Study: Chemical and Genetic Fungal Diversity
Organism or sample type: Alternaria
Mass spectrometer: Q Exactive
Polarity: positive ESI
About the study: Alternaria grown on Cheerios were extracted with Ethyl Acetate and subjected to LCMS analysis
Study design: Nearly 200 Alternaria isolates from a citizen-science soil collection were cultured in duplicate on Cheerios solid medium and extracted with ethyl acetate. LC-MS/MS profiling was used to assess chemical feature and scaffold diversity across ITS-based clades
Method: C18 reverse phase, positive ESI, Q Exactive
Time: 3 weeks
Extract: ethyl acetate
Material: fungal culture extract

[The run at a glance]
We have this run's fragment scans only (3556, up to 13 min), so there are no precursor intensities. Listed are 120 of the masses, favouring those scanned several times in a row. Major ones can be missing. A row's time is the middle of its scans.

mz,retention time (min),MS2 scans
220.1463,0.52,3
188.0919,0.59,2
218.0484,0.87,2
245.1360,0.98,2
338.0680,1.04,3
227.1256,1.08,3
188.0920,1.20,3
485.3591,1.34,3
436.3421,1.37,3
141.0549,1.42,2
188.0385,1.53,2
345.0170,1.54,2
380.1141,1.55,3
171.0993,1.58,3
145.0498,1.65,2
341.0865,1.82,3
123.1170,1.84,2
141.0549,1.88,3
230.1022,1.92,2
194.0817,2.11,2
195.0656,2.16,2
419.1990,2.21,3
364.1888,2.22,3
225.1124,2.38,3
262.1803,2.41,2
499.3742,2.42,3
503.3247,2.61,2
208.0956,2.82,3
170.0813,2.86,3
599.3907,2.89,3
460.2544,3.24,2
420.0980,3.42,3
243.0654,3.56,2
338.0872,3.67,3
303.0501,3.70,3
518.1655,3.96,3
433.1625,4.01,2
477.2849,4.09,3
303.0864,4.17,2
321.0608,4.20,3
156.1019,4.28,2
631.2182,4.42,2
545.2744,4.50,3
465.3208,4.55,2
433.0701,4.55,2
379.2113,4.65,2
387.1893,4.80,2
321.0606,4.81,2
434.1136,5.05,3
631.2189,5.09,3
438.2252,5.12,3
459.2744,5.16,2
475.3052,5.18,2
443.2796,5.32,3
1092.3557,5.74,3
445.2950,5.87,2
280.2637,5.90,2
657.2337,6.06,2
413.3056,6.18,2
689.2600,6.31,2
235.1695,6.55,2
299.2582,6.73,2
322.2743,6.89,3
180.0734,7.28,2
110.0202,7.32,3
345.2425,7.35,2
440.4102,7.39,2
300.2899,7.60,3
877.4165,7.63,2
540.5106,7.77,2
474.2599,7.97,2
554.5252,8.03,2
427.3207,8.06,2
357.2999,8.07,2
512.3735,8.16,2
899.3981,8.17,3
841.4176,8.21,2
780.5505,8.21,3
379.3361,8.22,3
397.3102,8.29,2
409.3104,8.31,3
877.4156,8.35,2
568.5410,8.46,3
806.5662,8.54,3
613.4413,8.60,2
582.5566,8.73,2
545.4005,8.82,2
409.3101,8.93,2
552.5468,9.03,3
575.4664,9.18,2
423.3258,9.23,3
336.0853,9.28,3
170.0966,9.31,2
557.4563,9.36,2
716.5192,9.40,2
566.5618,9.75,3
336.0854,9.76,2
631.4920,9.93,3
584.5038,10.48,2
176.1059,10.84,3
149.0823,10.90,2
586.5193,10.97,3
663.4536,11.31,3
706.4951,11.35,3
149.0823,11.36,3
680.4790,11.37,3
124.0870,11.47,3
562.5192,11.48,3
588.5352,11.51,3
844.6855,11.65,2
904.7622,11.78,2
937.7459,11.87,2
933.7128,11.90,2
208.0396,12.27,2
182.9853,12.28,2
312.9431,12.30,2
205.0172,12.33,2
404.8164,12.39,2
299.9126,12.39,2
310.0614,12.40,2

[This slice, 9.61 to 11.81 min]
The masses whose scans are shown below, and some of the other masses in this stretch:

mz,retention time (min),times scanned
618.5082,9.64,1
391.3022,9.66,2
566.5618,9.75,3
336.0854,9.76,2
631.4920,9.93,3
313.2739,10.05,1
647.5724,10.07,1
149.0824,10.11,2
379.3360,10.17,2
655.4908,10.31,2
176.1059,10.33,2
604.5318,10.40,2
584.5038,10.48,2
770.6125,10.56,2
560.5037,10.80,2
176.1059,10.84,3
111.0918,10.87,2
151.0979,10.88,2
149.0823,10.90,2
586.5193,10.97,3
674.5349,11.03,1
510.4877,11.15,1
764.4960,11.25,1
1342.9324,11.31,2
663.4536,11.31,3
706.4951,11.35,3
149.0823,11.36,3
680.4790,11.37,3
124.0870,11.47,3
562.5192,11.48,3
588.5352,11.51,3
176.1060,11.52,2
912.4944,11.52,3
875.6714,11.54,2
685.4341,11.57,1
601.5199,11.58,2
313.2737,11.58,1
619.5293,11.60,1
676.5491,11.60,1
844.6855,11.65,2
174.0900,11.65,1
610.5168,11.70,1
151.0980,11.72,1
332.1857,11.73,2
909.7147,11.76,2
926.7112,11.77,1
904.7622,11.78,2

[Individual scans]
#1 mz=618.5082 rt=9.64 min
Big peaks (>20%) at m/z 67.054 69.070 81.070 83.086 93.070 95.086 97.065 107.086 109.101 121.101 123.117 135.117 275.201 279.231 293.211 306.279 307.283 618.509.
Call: Fragments with one fitting formula: 135.117 C10H15+, 123.117 C9H15+, 121.101 C9H13+, 109.101 C8H13+, 107.086 C8H11+, 97.065 C6H9O+, 95.086 C7H11+, 93.070 C7H9+, 83.086 C6H11+, 81.070 C6H9+, 69.070 C5H9+, 67.054 C5H7+. Formula candidates: C38H68NO5+ 0.39.

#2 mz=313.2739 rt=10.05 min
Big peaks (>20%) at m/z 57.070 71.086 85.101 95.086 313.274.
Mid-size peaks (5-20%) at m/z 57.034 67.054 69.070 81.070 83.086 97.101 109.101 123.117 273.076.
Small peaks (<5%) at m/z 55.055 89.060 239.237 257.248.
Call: Composition C19H37O3+; not identified further. Class: Glycerolipids.
Assigned peaks:
55.055 = C4H7+
57.034 = C3H5O+
57.070 = C4H9+
67.054 = C5H7+
69.070 = C5H9+
71.086 = C5H11+
81.070 = C6H9+
83.086 = C6H11+
85.101 = C6H13+
95.086 = C7H11+
97.101 = C7H13+
109.101 = C8H13+
123.117 = C9H15+ (loss of C10H22O3)
239.237 = C16H31O+ (loss of C3H6O2)
257.248 = C16H33O2+ (loss of C3H4O)
313.274 = C19H37O3+ precursor

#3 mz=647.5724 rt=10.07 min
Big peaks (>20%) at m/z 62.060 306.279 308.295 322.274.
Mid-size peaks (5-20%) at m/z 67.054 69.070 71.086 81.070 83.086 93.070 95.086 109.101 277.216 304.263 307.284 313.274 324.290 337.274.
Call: Composition C40H75N2O4+; not identified further. Class: Organonitrogen compounds. This ion alone may not settle the call.
Assigned peaks:
62.060 = C2H8NO+
67.054 = C5H7+
69.070 = C5H9+
71.086 = C5H11+
81.070 = C6H9+
83.086 = C6H11+
93.070 = C7H9+
95.086 = C7H11+
109.101 = C8H13+
277.216 = C18H29O2+
304.263 = C20H34NO+
306.279 = C20H36NO+
308.295 = C20H38NO+
313.274 = C19H37O3+
322.274 = C20H36NO2+
324.290 = C20H38NO2+
337.274 = C21H37O3+

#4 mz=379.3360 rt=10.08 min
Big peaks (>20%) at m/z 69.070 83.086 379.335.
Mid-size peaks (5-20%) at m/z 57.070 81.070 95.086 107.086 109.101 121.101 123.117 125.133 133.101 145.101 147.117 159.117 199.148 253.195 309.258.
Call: Composition C28H43+; not identified further. Class: Steroids and steroid derivatives.
Ranked candidates:
26% Ergosterol, CC(C)C(C)C=CC(C)C1CCC2C3=CC=C4CC(O)CCC4(C)C3CCC21C as [M+H-H2O]+
8% CC(C)C(C)C=CC(C)C1CCC2C3C(O)C=C4CC(O)CCC4(C)C3CCC12C as [M+H-2H2O]+
4% CC1=C(C=CC2=CCCC3(C)C2CCC3C(C)C=CC(C)C(C)C)CC(O)CC1 as [M+H-H2O]+
3% ergosta-7,22-diene-3beta,6beta-diol, CC(C)C(C)C=CC(C)C1CCC2C3=CC(O)C4CC(O)CCC4(C)C3CCC21C as [M+H-2H2O]+
59% none of these
Assigned peaks:
57.070 = C4H9+
69.070 = C5H9+
81.070 = C6H9+
83.086 = C6H11+
95.086 = C7H11+
107.086 = C8H11+
109.101 = C8H13+
121.101 = C9H13+
123.117 = C9H15+
125.133 = C9H17+
133.101 = C10H13+
145.101 = C11H13+
147.117 = C11H15+
159.117 = C12H15+
199.148 = C15H19+ (loss of C13H24)
253.195 = C19H25+ (loss of C9H18)
309.258 = C23H33+ (loss of C5H10)
379.335 = C28H43+ precursor

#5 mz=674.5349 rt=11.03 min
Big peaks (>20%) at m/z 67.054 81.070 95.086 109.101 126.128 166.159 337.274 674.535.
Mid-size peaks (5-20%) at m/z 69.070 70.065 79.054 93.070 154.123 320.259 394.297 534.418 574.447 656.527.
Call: Best formula C41H71NO6 as [M+H]+; not identified further.
Assigned peaks:
67.054 = C5H7+
69.070 = C5H9+
70.065 = C4H8N+
79.054 = C6H7+
81.070 = C6H9+
93.070 = C7H9+
95.086 = C7H11+
109.101 = C8H13+
126.128 = C8H16N+
154.123 = C9H16NO+
166.159 = C11H20N+
320.259 = C20H34NO2+
337.274 = C21H37O3+
574.447 = C35H60NO5+ (loss of C6H12O)
656.527 = C41H70NO5+ (loss of H2O)
674.535 = C41H72NO6+ precursor

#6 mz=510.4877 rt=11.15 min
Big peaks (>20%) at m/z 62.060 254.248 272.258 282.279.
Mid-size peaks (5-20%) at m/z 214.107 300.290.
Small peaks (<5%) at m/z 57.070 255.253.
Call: Ion C32H64NO3+, likely [M+H]+ of C32H63NO3; structure open.
Ranked candidates for C32H63NO3 [M+H]+:
19% 2-(hexadecanoylamino)ethyl tetradecanoate, CCCCCCCCCCCCCCCC(=O)NCCOC(=O)CCCCCCCCCCCCC
8% CCCCCCCCCCCCCCCC(=O)OCCNC(=O)CCCCCCCCCCCCC (in silico)
4% N-(2-hydroxyethyl)-N-tetradecanoylhexadecanamide, CCCCCCCCCCCCCCCC(=O)N(CCO)C(=O)CCCCCCCCCCCCC
69% none of these
Assigned peaks:
57.070 = C4H9+
62.060 = C2H8NO+
254.248 = C16H32NO+
272.258 = C16H34NO2+
282.279 = C18H36NO+
300.290 = C18H38NO2+

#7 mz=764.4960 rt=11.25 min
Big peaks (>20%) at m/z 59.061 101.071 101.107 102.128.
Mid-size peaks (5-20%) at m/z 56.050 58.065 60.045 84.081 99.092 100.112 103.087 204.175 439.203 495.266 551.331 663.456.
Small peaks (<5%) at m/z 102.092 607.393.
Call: Fragments with one fitting formula: 103.087 C4H11N2O+, 102.128 C6H16N+, 101.107 C5H13N2+, 101.071 C4H9N2O+, 100.112 C6H14N+, 99.092 C5H11N2+, 84.081 C5H10N+, 60.045 C2H6NO+, 59.061 C2H7N2+, 58.065 C3H8N+, 56.050 C3H6N+.

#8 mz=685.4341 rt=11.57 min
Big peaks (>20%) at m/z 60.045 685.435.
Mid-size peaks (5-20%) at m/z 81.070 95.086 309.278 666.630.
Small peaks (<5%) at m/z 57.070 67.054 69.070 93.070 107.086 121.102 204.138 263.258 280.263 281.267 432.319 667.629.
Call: Best ion formula, uncertain: C42H63NaO4P+. This ion alone may not settle the call.

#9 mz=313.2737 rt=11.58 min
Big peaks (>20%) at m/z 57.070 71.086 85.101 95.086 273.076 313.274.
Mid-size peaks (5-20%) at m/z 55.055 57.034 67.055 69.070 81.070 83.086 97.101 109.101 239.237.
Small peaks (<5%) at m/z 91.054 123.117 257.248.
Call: Probably MG 16:0, C19H38O4, as [M+H-H2O]+.
Assigned peaks:
55.055 = C4H7+
57.034 = C3H5O+
57.070 = C4H9+
67.055 = C5H7+
69.070 = C5H9+
71.086 = C5H11+
81.070 = C6H9+
83.086 = C6H11+
85.101 = C6H13+
91.054 = C7H7+
95.086 = C7H11+
97.101 = C7H13+
109.101 = C8H13+
123.117 = C9H15+ (loss of C10H22O3)
239.237 = C16H31O+ (loss of C3H6O2)
257.248 = C16H33O2+ (loss of C3H4O)
313.274 = C19H37O3+ precursor

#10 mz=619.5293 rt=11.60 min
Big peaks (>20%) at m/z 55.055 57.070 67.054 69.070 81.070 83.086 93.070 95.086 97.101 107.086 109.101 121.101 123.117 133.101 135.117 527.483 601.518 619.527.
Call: Ion C39H71O5+, likely [M+H]+ of C39H70O5; structure open.
Assigned peaks:
55.055 = C4H7+
57.070 = C4H9+
67.054 = C5H7+
69.070 = C5H9+
81.070 = C6H9+
83.086 = C6H11+
93.070 = C7H9+
95.086 = C7H11+
97.101 = C7H13+
107.086 = C8H11+
109.101 = C8H13+
121.101 = C9H13+
123.117 = C9H15+
133.101 = C10H13+
135.117 = C10H15+
527.483 = C36H63O2+ (loss of C3H8O3)
601.518 = C39H69O4+ (loss of H2O)
619.527 = C39H71O5+ precursor

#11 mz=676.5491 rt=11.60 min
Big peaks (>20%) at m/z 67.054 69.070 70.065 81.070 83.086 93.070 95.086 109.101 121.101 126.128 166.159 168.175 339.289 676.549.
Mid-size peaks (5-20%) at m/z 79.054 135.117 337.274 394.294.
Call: Best ion formula, uncertain: C39H75NNaO6+. This ion alone may not settle the call.
Assigned peaks:
67.054 = C5H7+
69.070 = C5H9+
70.065 = C4H8N+
79.054 = C6H7+
81.070 = C6H9+
83.086 = C6H11+
93.070 = C7H9+
95.086 = C7H11+
109.101 = C8H13+
121.101 = C9H13+
126.128 = C8H16N+
135.117 = C10H15+
166.159 = C11H20N+
168.175 = C11H22N+
337.274 = C21H37O3+
339.289 = C21H39O3+
394.294 = C21H41NNaO4+
676.549 = C39H75NNaO6+ precursor

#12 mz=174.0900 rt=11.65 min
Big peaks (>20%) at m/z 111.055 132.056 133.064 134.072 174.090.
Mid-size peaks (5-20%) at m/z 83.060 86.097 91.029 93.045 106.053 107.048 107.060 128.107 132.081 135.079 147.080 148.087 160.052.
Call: Fragments with one fitting formula: 147.080 C10H11O+, 134.072 C7H8N3+, 132.081 C9H10N+, 132.056 C7H6N3+, 107.060 C6H7N2+, 86.097 C5H12N+.

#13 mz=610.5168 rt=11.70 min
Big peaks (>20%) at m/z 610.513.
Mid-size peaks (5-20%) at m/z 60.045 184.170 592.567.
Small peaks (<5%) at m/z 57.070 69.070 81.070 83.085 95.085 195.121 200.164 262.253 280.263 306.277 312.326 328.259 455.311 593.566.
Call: Fragments with one fitting formula: 95.085 C7H11+, 83.085 C6H11+, 81.070 C6H9+, 69.070 C5H9+, 60.045 C2H6NO+, 57.070 C4H9+.

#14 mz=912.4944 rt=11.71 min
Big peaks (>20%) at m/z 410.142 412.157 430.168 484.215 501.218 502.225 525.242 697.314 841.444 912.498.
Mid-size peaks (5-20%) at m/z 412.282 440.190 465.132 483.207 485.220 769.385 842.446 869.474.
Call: Not annotated.

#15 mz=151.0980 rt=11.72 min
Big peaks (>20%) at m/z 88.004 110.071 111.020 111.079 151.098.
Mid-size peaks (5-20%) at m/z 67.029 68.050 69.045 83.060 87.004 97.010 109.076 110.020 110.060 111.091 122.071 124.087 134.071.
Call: Best ion formula, uncertain: C7H11N4+.
Assigned peaks:
67.029 = C3H3N2+ (loss of C4H8N2)
68.050 = C4H6N+ (loss of C3H5N3)
69.045 = C3H5N2+ (loss of C4H6N2)
83.060 = C4H7N2+ (loss of C3H4N2)
109.076 = C6H9N2+ (loss of CH2N2)
110.071 = C5H8N3+ (loss of C2H3N)
111.091 = C6H11N2+ (loss of CN2)
122.071 = C6H8N3+ (loss of CH3N)
124.087 = C6H10N3+ (loss of HCN)
134.071 = C7H8N3+ (loss of NH3)
151.098 = C7H11N4+ precursor

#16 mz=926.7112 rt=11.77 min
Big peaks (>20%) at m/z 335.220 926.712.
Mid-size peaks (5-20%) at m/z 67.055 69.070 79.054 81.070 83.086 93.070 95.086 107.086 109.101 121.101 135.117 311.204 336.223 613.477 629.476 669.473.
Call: Fragments with one fitting formula: 135.117 C10H15+, 121.101 C9H13+, 109.101 C8H13+, 107.086 C8H11+, 95.086 C7H11+, 93.070 C7H9+, 83.086 C6H11+, 81.070 C6H9+, 79.054 C6H7+, 69.070 C5H9+, 67.055 C5H7+.

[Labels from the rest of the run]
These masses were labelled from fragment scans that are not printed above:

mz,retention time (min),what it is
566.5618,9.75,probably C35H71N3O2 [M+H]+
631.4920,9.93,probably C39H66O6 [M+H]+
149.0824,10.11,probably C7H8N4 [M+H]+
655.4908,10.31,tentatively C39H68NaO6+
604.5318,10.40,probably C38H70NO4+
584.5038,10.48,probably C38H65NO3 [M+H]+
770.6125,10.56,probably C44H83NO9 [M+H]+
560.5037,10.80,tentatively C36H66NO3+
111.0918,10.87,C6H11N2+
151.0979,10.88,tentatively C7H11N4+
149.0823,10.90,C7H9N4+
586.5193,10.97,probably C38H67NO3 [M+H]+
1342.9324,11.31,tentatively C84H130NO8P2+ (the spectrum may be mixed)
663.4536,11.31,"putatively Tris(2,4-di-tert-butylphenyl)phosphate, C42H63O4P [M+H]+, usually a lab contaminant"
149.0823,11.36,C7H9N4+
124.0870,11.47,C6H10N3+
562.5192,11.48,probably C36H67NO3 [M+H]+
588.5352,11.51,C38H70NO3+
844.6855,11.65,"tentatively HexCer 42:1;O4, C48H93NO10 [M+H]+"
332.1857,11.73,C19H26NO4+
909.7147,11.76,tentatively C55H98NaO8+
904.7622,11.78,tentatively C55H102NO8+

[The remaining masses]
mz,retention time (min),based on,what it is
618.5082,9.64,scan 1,not assigned
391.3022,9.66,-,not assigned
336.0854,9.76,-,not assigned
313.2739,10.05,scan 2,C19H37O3+
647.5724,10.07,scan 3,probably C40H75N2O4+
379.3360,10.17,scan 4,C28H43+
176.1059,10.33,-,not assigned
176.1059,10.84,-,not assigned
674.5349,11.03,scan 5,probably C41H71NO6 [M+H]+
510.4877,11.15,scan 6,probably C32H63NO3 [M+H]+
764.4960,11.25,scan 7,not assigned
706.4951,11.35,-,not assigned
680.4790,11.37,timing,"probably [M+NH4]+ of the molecule that gives 663.4536 (putatively Tris(2,4-di-tert-butylphenyl)phosphate), usually a lab contaminant"
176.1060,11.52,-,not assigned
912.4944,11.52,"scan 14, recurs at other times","not assigned (perhaps background, or a peak's tail)"
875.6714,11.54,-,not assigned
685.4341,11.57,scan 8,tentatively C42H63NaO4P+
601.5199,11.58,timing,probably [M+H-H2O]+ of the molecule that gives 619.5293 (C39H70O5)
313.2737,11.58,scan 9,"likely MG 16:0, C19H38O4 [M+H-H2O]+"
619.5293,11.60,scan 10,probably C39H70O5 [M+H]+
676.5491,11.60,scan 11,tentatively C39H75NNaO6+
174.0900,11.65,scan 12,not assigned
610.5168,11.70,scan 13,not assigned
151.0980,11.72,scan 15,tentatively C7H11N4+
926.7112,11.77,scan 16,not assigned

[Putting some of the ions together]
- At 11.31 min, 2 masses probably come from one molecule, putatively Tris(2,4-di-tert-butylphenyl)phosphate (C42H63O4P), usually a lab contaminant: 663.4536 [M+H]+ and 680.4790 [M+NH4]+.
- At 11.60 min, 2 masses probably come from one molecule, C39H70O5: 619.5293 [M+H]+ and 601.5199 [M+H-H2O]+.